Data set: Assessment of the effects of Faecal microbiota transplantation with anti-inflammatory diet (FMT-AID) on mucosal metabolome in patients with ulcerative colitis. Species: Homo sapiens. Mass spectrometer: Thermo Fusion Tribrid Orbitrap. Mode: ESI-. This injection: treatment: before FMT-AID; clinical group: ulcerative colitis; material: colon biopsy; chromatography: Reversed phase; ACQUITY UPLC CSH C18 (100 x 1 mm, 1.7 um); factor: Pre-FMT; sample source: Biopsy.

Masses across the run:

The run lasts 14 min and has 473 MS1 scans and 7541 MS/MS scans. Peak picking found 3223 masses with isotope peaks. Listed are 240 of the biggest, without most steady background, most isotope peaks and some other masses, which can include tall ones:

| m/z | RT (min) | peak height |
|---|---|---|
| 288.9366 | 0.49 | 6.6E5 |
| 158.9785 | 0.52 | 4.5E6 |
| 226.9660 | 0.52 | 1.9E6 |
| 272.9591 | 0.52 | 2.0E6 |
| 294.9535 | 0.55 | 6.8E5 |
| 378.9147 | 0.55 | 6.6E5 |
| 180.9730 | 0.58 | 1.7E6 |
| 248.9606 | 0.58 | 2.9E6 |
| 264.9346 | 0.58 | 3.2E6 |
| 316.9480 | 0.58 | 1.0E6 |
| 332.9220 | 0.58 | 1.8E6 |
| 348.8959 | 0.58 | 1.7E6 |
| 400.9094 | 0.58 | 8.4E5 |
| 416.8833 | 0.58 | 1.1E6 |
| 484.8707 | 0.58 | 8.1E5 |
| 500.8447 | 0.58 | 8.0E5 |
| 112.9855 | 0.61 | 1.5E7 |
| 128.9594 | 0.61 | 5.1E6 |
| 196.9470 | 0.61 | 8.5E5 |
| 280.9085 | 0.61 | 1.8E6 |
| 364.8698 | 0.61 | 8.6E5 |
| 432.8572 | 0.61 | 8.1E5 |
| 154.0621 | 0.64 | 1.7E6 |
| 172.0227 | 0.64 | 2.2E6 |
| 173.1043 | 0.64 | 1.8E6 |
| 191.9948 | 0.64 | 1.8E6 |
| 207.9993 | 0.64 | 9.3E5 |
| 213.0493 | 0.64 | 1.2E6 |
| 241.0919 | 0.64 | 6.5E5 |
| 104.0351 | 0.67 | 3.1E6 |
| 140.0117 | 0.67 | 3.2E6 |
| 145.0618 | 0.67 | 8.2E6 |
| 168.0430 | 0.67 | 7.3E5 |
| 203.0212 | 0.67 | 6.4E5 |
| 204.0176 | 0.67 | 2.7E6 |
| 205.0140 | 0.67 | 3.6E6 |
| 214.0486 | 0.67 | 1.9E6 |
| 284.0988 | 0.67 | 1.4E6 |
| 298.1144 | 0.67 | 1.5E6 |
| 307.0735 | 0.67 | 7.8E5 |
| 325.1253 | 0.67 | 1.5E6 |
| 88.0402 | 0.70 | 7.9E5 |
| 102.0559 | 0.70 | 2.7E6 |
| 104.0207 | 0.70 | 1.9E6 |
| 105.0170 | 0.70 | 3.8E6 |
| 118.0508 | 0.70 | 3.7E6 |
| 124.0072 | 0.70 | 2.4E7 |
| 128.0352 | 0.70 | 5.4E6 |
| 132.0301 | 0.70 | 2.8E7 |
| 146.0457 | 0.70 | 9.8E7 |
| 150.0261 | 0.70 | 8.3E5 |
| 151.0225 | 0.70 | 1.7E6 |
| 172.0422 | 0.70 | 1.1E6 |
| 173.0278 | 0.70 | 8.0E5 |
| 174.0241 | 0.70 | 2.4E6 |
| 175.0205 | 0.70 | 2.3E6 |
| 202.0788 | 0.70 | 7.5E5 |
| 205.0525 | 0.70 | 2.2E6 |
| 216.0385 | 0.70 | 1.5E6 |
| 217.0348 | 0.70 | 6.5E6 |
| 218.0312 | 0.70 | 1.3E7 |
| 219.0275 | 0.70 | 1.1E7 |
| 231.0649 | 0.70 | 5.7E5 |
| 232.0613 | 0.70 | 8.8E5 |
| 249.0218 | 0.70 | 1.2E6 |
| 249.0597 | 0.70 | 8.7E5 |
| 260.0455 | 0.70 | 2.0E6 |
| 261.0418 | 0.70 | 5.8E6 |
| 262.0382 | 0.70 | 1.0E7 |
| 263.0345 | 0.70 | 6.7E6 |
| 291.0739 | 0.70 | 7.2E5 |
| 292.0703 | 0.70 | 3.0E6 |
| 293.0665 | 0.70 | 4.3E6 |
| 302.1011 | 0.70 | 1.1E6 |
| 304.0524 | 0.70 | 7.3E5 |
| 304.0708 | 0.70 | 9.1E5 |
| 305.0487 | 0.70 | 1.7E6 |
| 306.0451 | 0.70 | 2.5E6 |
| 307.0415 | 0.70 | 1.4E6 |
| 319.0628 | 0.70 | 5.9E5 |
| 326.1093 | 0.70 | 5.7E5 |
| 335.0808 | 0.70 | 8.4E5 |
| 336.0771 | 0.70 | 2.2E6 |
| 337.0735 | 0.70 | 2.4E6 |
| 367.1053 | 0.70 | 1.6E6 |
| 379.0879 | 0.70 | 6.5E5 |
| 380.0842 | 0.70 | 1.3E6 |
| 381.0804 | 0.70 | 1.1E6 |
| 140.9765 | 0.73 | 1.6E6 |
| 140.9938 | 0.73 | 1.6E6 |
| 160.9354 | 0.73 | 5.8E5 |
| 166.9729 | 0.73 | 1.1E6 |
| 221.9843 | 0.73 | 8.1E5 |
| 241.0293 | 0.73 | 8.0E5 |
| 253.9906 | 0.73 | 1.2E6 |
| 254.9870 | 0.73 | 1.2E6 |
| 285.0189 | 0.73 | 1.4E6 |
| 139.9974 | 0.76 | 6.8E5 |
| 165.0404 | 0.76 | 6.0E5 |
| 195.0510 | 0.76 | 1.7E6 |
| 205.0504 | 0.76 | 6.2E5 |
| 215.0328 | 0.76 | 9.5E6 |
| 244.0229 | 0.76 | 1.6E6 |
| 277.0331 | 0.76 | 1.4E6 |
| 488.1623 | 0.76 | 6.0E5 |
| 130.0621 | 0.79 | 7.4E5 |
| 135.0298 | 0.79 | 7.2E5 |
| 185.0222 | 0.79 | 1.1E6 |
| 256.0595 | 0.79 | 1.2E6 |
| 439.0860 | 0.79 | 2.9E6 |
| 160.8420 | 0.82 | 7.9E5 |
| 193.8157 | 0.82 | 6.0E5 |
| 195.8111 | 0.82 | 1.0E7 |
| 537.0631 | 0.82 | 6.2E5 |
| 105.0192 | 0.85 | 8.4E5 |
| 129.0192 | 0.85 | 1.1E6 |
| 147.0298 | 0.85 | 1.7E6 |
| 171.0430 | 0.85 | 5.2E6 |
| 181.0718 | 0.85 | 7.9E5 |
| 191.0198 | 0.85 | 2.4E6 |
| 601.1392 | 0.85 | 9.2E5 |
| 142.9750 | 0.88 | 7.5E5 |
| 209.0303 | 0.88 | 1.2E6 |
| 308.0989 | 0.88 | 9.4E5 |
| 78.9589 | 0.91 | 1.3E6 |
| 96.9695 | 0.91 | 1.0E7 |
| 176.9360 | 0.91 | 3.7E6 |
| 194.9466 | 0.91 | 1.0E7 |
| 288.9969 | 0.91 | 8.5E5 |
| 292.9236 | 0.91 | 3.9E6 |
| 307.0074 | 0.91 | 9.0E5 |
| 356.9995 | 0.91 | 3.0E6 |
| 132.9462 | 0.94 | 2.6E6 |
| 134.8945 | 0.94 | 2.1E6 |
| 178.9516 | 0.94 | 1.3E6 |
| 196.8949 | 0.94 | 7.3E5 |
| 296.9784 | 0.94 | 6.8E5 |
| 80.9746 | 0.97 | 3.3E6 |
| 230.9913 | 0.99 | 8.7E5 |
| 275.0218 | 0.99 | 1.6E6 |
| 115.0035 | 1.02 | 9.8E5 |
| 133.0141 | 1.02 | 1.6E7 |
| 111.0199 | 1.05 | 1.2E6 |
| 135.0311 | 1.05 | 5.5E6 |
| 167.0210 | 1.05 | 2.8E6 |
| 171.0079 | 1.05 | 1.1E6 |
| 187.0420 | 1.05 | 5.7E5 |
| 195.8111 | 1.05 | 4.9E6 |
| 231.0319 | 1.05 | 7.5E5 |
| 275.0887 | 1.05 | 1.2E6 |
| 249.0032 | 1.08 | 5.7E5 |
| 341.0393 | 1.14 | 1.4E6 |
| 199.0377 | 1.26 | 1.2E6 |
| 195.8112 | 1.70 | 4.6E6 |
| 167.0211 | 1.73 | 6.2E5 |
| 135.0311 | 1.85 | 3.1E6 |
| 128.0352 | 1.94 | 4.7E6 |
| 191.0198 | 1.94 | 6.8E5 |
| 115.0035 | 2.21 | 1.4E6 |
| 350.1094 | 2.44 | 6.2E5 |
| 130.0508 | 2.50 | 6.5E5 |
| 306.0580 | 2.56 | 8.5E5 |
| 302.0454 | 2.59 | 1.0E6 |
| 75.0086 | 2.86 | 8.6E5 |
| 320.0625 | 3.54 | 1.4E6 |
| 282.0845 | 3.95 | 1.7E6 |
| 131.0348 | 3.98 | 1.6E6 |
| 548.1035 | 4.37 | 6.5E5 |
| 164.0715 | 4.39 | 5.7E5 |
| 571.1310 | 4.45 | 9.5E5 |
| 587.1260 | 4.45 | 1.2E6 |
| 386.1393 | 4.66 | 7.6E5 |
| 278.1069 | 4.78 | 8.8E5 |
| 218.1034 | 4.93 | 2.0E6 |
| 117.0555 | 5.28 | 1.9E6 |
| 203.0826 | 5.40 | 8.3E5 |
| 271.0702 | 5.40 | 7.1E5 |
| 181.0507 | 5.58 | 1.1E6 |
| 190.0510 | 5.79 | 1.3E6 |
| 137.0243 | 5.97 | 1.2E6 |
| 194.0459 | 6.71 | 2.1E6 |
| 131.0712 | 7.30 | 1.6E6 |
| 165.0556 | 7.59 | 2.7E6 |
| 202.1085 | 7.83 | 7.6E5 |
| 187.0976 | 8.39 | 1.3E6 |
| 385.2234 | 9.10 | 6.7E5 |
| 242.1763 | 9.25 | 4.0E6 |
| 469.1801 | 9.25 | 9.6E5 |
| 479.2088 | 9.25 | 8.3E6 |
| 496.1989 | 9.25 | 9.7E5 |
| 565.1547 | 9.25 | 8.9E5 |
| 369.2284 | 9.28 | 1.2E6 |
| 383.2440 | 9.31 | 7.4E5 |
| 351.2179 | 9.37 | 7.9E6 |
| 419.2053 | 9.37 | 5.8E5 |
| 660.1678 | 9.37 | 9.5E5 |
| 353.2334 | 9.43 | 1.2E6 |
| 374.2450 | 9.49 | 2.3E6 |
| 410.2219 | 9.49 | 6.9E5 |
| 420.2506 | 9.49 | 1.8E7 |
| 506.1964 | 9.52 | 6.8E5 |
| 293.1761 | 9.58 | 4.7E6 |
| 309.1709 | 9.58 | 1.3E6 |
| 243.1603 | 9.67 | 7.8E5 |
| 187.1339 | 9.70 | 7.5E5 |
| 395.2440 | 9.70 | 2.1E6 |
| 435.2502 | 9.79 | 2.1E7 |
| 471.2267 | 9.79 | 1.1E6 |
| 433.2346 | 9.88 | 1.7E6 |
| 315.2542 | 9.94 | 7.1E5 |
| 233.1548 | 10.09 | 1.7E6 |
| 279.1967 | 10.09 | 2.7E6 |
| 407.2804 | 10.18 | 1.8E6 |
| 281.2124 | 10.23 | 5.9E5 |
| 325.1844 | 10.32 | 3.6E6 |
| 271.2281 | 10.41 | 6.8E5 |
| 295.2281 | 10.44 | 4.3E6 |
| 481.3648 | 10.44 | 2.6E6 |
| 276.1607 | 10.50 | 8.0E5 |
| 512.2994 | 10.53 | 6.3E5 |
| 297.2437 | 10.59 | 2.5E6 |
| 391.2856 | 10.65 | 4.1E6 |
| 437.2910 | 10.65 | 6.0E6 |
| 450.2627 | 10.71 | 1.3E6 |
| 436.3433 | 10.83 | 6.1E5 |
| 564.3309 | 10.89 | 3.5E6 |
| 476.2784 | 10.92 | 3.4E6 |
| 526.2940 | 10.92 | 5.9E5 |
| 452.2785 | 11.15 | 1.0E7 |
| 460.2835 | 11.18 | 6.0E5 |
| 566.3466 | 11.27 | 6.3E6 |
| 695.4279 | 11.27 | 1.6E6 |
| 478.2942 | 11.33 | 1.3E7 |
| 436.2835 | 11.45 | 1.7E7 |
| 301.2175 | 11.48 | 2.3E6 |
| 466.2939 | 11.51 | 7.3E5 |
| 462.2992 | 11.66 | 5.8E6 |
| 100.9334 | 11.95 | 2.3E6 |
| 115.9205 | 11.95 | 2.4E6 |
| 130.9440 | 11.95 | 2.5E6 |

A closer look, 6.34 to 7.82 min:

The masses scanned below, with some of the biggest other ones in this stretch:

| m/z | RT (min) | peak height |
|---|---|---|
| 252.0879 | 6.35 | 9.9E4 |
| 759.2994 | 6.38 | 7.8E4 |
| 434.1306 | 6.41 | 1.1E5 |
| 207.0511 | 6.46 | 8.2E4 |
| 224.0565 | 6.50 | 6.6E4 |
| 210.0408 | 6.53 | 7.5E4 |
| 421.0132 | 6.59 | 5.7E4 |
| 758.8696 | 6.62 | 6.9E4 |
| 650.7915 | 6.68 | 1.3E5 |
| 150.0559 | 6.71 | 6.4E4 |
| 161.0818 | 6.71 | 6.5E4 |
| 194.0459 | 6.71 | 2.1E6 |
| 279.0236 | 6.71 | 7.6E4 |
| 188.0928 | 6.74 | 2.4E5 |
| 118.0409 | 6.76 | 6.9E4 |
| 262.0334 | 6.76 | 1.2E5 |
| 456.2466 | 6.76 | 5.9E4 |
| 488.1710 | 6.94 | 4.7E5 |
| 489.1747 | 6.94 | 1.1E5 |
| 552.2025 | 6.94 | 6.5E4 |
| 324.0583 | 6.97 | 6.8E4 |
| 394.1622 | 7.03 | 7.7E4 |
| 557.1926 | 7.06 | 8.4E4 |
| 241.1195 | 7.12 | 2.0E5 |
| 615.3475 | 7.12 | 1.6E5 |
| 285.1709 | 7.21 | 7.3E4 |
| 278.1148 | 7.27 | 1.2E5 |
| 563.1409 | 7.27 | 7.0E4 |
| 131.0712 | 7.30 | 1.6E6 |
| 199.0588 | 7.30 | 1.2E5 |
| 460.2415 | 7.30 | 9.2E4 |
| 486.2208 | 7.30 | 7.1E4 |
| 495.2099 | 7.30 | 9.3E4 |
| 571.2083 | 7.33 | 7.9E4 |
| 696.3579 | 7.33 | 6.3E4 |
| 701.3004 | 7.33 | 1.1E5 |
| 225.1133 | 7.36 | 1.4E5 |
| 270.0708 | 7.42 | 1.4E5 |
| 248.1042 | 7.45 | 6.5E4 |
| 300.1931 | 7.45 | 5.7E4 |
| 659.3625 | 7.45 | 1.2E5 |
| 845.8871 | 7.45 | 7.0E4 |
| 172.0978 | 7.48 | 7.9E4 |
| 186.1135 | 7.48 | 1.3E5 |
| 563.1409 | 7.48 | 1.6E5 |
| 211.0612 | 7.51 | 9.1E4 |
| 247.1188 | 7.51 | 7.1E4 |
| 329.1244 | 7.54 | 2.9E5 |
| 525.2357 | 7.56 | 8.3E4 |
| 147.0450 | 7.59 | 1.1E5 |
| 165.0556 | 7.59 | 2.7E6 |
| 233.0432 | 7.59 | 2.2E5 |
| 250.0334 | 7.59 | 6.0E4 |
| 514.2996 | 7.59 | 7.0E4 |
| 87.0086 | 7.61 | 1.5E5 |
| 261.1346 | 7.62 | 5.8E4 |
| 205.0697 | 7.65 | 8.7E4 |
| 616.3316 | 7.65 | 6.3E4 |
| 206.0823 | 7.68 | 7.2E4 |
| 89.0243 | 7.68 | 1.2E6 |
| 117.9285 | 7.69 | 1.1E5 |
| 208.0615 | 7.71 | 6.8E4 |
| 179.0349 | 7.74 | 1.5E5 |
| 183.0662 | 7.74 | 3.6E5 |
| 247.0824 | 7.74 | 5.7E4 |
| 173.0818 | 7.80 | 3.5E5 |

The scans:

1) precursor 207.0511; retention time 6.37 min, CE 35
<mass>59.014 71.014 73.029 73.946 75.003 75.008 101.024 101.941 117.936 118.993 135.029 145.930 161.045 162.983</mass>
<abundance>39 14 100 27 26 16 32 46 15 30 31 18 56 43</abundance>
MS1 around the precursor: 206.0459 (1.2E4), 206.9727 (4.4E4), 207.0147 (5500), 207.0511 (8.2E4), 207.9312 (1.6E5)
The ion is C7H11O7-. Estimated probability 0.99.
Peak formulas, by exact mass: 161.045 C6H9O5- loss of CH2O2; 135.029 C4H7O5- loss of C3H4O2; 101.024 C4H5O3-; 75.008 C2H3O3-; 73.029 C3H5O2-; 71.014 C3H3O2-; 59.014 C2H3O2-

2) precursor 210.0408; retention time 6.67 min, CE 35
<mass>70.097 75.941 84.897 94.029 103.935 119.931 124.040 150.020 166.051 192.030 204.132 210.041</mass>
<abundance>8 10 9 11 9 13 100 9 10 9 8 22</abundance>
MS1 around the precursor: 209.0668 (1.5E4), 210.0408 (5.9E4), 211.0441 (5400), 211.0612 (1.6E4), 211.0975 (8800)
The ion is C9H8NO5-. Estimated probability 1.00. Class: Benzene and substituted derivatives.
Peak formulas, by exact mass: 210.041 C9H8NO5- precursor; 192.030 C9H6NO4- loss of H2O; 166.051 C8H8NO3- loss of CO2; 150.020 C7H4NO3- loss of C2H4O2; 124.040 C6H6NO2- loss of C3H2O3; 94.029 C5H4NO-

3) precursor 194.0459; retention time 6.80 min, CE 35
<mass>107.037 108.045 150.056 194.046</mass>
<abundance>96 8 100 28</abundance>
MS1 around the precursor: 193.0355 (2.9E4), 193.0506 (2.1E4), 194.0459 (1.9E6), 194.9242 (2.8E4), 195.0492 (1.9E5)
The ion is C9H8NO4-. Estimated probability 1.00. Class: Benzene and substituted derivatives.
Peak formulas, by exact mass: 194.046 C9H8NO4- precursor; 150.056 C8H8NO2- loss of CO2; 108.045 C6H6NO- loss of C3H2O3; 107.037 C6H5NO-•

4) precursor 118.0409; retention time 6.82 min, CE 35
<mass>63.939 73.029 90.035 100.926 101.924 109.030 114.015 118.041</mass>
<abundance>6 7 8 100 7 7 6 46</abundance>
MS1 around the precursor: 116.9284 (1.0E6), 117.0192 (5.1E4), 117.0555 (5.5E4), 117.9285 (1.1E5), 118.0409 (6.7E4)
Not annotated. The spectrum may be mixed.

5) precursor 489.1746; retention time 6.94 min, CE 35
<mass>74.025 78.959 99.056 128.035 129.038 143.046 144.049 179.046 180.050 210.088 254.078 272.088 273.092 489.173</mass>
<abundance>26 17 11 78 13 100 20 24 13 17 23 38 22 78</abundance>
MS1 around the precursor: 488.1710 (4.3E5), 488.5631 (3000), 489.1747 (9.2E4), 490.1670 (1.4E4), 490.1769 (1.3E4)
C20H30N3O9S-; most likely C20H31N3O9S as [M-H]-. No structure assigned. Estimated probability 0.88. Class: Carboxylic acids and derivatives. The selected precursor is its M+1 isotope peak.

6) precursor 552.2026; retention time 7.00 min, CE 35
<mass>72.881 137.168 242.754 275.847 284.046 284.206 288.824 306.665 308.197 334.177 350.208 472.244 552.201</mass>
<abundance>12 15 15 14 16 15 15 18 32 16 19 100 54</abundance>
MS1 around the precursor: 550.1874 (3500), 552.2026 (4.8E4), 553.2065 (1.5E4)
Candidate ion formulas, none certain: C25H34N3O9S-, score 0.16. Precursor loses SO3 to 472.244.

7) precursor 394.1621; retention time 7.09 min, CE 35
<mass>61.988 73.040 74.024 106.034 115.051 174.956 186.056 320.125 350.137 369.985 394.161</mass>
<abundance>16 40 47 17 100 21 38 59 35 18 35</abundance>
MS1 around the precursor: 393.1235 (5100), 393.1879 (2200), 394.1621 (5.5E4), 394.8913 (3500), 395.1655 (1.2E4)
The ion is C18H24N3O7-. Estimated probability 1.00. Class: Polypeptides.
Peak formulas, by exact mass: 394.161 C18H24N3O7- precursor; 320.125 C15H18N3O5- loss of C3H6O2; 186.056 C11H8NO2-; 115.051 C4H7N2O2-; 74.024 C2H4NO2-; 73.040 C2H5N2O-

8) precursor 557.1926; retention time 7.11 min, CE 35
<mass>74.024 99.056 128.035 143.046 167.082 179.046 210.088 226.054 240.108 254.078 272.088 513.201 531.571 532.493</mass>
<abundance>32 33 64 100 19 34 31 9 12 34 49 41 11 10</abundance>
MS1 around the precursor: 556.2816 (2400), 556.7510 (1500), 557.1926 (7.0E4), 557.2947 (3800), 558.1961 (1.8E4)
Candidate ion formulas, none certain: C23H33N4O10S-, score 0.42. Precursor loses CO2 to 513.201.

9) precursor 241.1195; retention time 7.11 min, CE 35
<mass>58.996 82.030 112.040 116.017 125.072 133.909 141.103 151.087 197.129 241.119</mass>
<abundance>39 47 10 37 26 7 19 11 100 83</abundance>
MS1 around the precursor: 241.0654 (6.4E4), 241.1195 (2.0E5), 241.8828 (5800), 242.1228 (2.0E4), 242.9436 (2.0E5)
C11H17N2O4-; most likely C11H18N2O4 as [M-H]-. No structure assigned. Estimated probability 0.99. Class: Carboxylic acids and derivatives.
Candidates for C11H18N2O4 [M-H]-, with the chance of each: Pyroglutamylleucine, CC(C)CC(NC(=O)C1CCC(=O)N1)C(=O)O: 0.43; PyroglutamylIsoleucine, CCC(C)C(NC(=O)C1CCC(=O)N1)C(=O)O: 0.10; not listed: 0.47
Peak formulas, by exact mass: 241.119 C11H17N2O4- precursor; 197.129 C10H17N2O2- loss of CO2; 151.087 C8H11N2O- loss of C3H6O3; 141.103 C7H13N2O-; 125.072 C6H9N2O-; 112.040 C5H6NO2-; 82.030 C4H4NO-

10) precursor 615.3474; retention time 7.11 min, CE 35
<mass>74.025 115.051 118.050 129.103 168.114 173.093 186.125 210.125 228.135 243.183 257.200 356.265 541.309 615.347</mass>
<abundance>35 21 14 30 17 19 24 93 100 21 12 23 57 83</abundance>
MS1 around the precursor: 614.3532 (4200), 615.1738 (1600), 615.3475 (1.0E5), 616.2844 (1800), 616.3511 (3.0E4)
The ion is C26H47N8O9-. Estimated probability 0.98. Class: Carboxylic acids and derivatives.
Peak formulas, by exact mass: 615.347 C26H47N8O9- precursor; 541.309 C23H41N8O7- loss of C3H6O2; 356.265 C15H32N8O2-•; 243.183 C11H23N4O2-; 228.135 C10H18N3O3-; 210.125 C10H16N3O2-; 186.125 C8H16N3O2-; 173.093 C7H13N2O3-; 168.114 C8H14N3O-; 129.103 C6H13N2O-; 118.050 C4H8NO3-; 115.051 C4H7N2O2-; 74.025 C2H4NO2-

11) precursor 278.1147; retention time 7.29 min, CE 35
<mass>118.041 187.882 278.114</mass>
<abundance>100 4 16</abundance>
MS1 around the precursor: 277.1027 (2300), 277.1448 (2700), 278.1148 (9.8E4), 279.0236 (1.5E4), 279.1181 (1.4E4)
Best ion formula, uncertain: C13H16N3O4-. Estimated probability 0.68.
Peak formulas, by exact mass: 278.114 C13H16N3O4- precursor; 118.041 C6H4N3-

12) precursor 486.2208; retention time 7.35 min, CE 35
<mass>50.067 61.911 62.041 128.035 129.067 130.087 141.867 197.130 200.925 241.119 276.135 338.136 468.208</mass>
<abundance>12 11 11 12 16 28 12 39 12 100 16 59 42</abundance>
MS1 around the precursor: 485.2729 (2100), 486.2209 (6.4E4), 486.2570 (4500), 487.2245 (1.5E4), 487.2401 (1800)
C20H32N5O9-; most likely C20H33N5O9 as [M-H]-. No structure assigned. Estimated probability 0.96.
Peak formulas, by exact mass: 468.208 C20H30N5O8- loss of H2O; 338.136 C17H22O7-•; 276.135 C14H18N3O3-; 241.119 C11H17N2O4-; 197.130 C10H17N2O2-; 130.087 C6H12NO2-; 129.067 C5H9N2O2-; 128.035 C5H6NO3-

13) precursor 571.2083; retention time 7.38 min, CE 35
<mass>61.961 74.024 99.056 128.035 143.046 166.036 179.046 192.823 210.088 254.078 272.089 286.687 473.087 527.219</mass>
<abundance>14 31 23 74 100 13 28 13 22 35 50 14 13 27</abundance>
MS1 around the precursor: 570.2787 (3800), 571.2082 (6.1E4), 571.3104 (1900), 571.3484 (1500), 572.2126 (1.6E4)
Candidate ion formulas, none certain: C24H35N4O10S-, score 0.14.

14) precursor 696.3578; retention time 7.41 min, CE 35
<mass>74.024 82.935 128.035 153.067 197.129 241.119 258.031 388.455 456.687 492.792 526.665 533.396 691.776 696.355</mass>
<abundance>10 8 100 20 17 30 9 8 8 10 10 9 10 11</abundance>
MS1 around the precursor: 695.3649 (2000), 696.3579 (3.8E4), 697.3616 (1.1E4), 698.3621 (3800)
C31H50N7O11-; most likely C31H51N7O11 as [M-H]-. No structure assigned. Estimated probability 0.89. Class: Polypeptides.
Peak formulas, by exact mass: 696.355 C31H50N7O11- precursor; 241.119 C11H17N2O4-; 197.129 C10H17N2O2-; 153.067 C7H9N2O2-; 128.035 C5H6NO3-; 74.024 C2H4NO2-

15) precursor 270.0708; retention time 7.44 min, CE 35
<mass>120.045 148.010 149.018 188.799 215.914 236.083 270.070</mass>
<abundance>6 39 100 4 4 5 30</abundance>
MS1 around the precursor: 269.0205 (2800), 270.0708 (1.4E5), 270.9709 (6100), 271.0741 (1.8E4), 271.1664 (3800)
C14H12N3OS-; most likely C14H13N3OS as [M-H]-. No structure assigned. Estimated probability 0.99.
Candidates for C14H13N3OS [M-H]-, with the chance of each: Cc1c(CSc2nc3ccccc3[nH]2)[nH]ccc1=O: 0.22; not listed: 0.78
Peak formulas, by exact mass: 270.070 C14H12N3OS- precursor; 236.083 C14H10N3O- loss of H2S; 149.018 C7H5N2S-; 148.010 C7H4N2S-•; 120.045 C7H6NO-

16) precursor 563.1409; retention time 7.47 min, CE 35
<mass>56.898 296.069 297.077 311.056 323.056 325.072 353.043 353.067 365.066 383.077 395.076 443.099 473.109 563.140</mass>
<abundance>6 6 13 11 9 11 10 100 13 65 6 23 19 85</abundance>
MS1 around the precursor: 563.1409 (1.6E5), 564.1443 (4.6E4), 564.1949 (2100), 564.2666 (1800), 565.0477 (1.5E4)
[M-H]- of C26H28O14: Isoschaftoside, O=c1cc(-c2ccc(O)cc2)oc2c(C3OC(CO)C(O)C(O)C3O)c(O)c(C3OCC(O)C(O)C3O)c(O)c12, or an isomer much like it. Estimated probability 0.96. Class: Flavonoids.
Peak formulas, by exact mass: 563.140 C26H27O14- precursor; 473.109 C23H21O11- loss of C3H6O3; 395.076 C21H15O8-; 383.077 C20H15O8-; 365.066 C20H13O7-; 353.067 C19H13O7-; 325.072 C18H13O6-; 323.056 C18H11O6-; 311.056 C17H11O6-; 297.077 C17H13O5-

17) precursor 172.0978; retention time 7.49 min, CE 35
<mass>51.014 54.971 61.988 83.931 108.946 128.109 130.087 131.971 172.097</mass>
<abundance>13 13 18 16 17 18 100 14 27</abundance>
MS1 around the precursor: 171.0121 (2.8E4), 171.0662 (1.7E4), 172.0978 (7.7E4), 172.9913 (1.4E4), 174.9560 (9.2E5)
The ion is C8H14NO3-. Estimated probability 0.98. Class: Carboxylic acids and derivatives.
Peak formulas, by exact mass: 172.097 C8H14NO3- precursor; 130.087 C6H12NO2- loss of C2H2O; 128.109 C7H14NO- loss of CO2

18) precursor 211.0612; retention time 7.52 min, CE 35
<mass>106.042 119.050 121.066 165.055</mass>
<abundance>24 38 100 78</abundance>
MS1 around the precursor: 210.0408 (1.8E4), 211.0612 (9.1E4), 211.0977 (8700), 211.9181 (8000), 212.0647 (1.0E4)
The ion is C10H11O5-. Estimated probability 1.00. Class: Phenylpropanoic acids.
Peak formulas, by exact mass: 165.055 C9H9O3- loss of CH2O2; 121.066 C8H9O- loss of C2H2O4; 119.050 C8H7O- loss of C2H4O4; 106.042 C7H6O-•

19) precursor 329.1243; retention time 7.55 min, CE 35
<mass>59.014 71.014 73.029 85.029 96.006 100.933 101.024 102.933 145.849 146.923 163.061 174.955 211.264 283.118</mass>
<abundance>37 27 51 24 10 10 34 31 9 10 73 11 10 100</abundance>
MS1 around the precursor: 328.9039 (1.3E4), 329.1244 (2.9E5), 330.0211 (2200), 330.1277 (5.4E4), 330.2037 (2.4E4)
The ion is C15H21O8-. Estimated probability 1.00.
Peak formulas, by exact mass: 283.118 C14H19O6- loss of CH2O2; 163.061 C6H11O5-; 101.024 C4H5O3-; 85.029 C4H5O2-; 73.029 C3H5O2-; 71.014 C3H3O2-; 59.014 C2H3O2-

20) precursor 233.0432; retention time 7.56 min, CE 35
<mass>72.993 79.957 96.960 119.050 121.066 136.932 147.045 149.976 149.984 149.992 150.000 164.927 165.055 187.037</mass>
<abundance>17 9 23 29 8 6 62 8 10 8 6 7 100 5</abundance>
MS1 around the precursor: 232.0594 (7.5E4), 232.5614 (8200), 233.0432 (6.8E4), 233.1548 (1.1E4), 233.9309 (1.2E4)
The ion is C10H10NaO5-. Another ion of the same compound would help confirm this. Estimated probability 0.98.
Peak formulas, by exact mass: 187.037 C9H8NaO3- loss of CH2O2; 165.055 C9H9O3- loss of CHNaO2; 147.045 C9H7O2- loss of CH3NaO3; 121.066 C8H9O-; 119.050 C8H7O-; 72.993 C2HO3-

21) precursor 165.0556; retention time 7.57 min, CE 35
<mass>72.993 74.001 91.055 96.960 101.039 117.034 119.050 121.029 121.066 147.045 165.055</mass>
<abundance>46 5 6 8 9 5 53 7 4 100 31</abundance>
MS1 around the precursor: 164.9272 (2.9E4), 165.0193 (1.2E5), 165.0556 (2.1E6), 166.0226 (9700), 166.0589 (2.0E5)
Level 2: 3-phenyllactic acid | C9H10O3 | [M-H]- | O=C(O)C(O)Cc1ccccc1. Belongs to Phenylpropanoids and polyketides > Phenylpropanoic acids.
Peak formulas, by exact mass: 165.055 C9H9O3- precursor; 147.045 C9H7O2- loss of H2O; 119.050 C8H7O- loss of CH2O2; 117.034 C8H5O- loss of CH4O2; 101.039 C8H5- loss of CH2O2 + H2O; 91.055 C7H7- (*Cc1ccccc1); 72.993 C2HO3- loss of C7H8

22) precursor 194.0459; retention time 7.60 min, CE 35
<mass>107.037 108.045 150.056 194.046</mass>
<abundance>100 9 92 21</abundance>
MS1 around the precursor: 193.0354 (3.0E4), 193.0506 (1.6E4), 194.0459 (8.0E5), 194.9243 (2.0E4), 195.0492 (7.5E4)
N-Acetyl Mesalazine, CC(=O)Nc1ccc(O)c(C(=O)O)c1; C9H9NO4, [M-H]-. No standard was run. Estimated probability 0.96. Class: Benzene and substituted derivatives.
Candidates for C9H9NO4 [M-H]-, with the chance of each: N-Acetyl Mesalazine, CC(=O)Nc1ccc(O)c(C(=O)O)c1: 0.96; not listed: 0.04
Peak formulas, by exact mass: 194.046 C9H8NO4- precursor; 150.056 C8H8NO2- loss of CO2; 108.045 C6H6NO- loss of C3H2O3; 107.037 C6H5NO-•

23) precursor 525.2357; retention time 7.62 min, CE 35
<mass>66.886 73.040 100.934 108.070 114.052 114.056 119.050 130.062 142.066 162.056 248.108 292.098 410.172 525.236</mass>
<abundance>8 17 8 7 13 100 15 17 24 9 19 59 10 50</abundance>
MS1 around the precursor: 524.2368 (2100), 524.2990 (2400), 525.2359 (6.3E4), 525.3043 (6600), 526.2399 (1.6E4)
C27H33N4O7-; most likely C27H34N4O7 as [M-H]-. No structure assigned. This scan alone may not settle the call. Estimated probability 0.93.
Candidates for C27H34N4O7 [M-H]-, with the chance of each: CC(O)C(N)C(=O)NC(Cc1ccc(O)cc1)C(=O)NC(Cc1ccccc1)C(=O)N1CCCC1C(=O)O (in silico): 0.20; not listed: 0.80
Peak formulas, by exact mass: 525.236 C27H33N4O7- precursor; 292.098 C18H14NO3-; 248.108 C17H14NO-; 162.056 C9H8NO2-; 142.066 C10H8N-; 130.062 C4H8N3O2-; 119.050 C8H7O-; 114.056 C5H8NO2-; 73.040 C2H5N2O-

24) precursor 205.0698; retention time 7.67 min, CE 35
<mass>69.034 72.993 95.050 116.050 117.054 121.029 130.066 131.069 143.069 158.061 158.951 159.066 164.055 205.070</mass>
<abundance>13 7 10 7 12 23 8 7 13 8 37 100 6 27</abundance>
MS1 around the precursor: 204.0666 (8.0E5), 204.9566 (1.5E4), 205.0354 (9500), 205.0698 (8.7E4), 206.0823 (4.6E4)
Best ion formula, uncertain: C11H10NO3-. The selected precursor is its M+1 isotope peak.

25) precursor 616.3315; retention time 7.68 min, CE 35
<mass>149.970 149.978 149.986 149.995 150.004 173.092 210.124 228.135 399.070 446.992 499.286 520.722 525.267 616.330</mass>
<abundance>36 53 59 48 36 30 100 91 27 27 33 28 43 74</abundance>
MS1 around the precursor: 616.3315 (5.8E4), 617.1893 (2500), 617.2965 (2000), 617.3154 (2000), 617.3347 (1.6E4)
C26H46N7O10-; most likely C26H47N7O10 as [M-H]-. No structure assigned. Estimated probability 0.92. Class: Carboxylic acids and derivatives. This scan alone may not settle the call.
Peak formulas, by exact mass: 616.330 C26H46N7O10- precursor; 525.267 C23H37N6O8- loss of C3H9NO2; 228.135 C10H18N3O3-; 210.124 C10H16N3O2-; 173.092 C7H13N2O3-; 150.004 C3H4NO6-

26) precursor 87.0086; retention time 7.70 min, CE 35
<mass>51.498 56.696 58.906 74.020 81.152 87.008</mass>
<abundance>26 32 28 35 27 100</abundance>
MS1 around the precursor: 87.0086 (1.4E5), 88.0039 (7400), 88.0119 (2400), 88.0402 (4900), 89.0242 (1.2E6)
The ion is C3H3O3-. Possibly formed in the source. Some main peaks are unassigned, so the spectrum may be mixed.

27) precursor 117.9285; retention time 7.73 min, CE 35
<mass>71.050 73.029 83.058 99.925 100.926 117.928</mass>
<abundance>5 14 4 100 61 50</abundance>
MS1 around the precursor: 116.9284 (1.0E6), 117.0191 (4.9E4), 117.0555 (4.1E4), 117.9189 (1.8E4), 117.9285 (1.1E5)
Reads as inorganic or metal-containing ion. Estimated probability 0.80.

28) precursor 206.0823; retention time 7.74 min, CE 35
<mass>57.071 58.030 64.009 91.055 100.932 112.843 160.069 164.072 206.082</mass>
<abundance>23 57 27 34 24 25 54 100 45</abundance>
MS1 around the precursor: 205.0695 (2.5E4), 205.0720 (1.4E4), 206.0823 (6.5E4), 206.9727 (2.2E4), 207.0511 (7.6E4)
C11H12NO3-; most likely C11H13NO3 as [M-H]-. No structure assigned. Estimated probability 0.99.
Candidates for C11H13NO3 [M-H]-, with the chance of each: N-acetylphenylalanine, CC(=O)NC(Cc1ccccc1)C(=O)O: 0.30; not listed: 0.70
Peak formulas, by exact mass: 206.082 C11H12NO3- precursor; 164.072 C9H10NO2- loss of C2H2O; 91.055 C7H7-; 58.030 C2H4NO-

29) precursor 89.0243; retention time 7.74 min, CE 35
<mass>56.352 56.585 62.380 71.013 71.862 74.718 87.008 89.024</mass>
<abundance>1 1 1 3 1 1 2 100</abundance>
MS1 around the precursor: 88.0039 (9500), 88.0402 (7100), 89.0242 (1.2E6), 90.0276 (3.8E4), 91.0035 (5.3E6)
The ion is C3H5O3-. This scan alone may not settle the call.

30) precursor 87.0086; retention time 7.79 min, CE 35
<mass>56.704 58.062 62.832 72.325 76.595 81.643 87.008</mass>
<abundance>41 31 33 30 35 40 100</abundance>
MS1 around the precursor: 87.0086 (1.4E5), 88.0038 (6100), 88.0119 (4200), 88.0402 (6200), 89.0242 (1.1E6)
Best ion formula, uncertain: C3H3O3-. This scan alone may not settle the call. Some main peaks are unassigned, so the spectrum may be mixed.

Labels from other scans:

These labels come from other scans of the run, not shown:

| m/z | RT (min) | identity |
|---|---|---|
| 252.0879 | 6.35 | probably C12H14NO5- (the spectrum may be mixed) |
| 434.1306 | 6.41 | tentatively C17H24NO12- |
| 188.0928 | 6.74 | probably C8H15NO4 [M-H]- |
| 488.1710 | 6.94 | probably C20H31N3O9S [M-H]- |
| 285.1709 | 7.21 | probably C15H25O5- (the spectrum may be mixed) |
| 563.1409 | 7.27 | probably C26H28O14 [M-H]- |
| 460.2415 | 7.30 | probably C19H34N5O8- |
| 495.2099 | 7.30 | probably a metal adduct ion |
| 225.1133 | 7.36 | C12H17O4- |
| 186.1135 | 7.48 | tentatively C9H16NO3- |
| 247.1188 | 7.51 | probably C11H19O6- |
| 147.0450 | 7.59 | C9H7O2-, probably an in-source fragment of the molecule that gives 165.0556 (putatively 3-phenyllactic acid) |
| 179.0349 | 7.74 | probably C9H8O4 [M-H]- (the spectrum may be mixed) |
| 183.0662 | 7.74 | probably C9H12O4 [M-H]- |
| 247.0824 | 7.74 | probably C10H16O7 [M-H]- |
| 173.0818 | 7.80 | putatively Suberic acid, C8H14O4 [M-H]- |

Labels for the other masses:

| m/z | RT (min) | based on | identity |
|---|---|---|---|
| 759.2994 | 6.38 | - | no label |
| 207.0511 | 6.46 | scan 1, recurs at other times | C7H11O7- (perhaps background, or a peak's tail) |
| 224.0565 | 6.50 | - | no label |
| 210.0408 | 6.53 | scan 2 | C9H8NO5- |
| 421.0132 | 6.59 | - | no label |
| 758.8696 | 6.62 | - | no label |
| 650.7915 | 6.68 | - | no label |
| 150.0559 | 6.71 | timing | probably an in-source fragment of the molecule that gives 194.0459 (N-Acetyl Mesalazine) |
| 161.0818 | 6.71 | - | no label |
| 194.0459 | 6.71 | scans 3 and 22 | N-Acetyl Mesalazine, C9H9NO4 [M-H]- |
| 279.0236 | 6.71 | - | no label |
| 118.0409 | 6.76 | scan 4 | no label |
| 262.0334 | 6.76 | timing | probably [M-H+HCOONa]- of the molecule that gives 194.0459 (N-Acetyl Mesalazine) |
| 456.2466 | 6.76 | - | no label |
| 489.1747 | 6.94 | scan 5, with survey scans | probably an isotope peak of 488.1710 |
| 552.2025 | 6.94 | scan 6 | no label |
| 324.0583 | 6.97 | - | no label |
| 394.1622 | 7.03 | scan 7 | C18H24N3O7- |
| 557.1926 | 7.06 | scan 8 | no label |
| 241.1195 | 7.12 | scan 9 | probably C11H18N2O4 [M-H]- |
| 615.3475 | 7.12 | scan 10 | C26H47N8O9- |
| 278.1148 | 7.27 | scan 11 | tentatively C13H16N3O4- |
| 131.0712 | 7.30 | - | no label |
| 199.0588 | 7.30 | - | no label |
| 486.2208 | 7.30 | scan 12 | probably C20H33N5O9 [M-H]- |
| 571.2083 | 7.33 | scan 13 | no label |
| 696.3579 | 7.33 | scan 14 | probably C31H51N7O11 [M-H]- |
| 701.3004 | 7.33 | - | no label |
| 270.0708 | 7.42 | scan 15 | probably C14H13N3OS [M-H]- |
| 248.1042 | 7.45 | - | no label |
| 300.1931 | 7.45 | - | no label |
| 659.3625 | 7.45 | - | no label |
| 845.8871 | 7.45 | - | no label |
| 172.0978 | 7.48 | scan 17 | C8H14NO3- |
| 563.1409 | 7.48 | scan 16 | Isoschaftoside or an isomer, C26H28O14 [M-H]- |
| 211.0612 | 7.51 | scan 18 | C10H11O5- |
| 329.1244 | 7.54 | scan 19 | C15H21O8- |
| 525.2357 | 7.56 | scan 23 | probably C27H34N4O7 [M-H]- |
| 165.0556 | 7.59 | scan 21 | putatively 3-phenyllactic acid, C9H10O3 [M-H]- |
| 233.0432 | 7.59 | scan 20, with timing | probably [M-H+HCOONa]- of the molecule that gives 165.0556 (putatively 3-phenyllactic acid) |
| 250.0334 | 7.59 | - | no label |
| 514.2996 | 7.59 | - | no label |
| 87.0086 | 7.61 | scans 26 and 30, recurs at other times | probably C3H3O3- (the spectrum may be mixed) (perhaps background, or a peak's tail) |
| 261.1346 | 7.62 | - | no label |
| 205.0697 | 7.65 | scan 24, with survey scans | probably an isotope peak of 204.0666 |
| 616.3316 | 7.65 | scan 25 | probably C26H47N7O10 [M-H]- |
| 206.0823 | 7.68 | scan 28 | probably C11H13NO3 [M-H]- |
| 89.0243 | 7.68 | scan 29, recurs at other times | probably C3H5O3- (perhaps background, or a peak's tail) |
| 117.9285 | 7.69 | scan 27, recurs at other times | probably an inorganic or metal-containing ion (perhaps background, or a peak's tail) |
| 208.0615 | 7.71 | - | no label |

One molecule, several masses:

- At 6.71 min, 3 masses probably come from one molecule, N-Acetyl Mesalazine (C9H9NO4): 194.0459 [M-H]-, 262.0334 [M-H+HCOONa]- and 150.0559 fragment.
- At 7.59 min, 3 masses probably come from one molecule, putatively 3-phenyllactic acid (C9H10O3): 165.0556 [M-H]-, 233.0432 [M-H+HCOONa]- and 147.0450 fragment.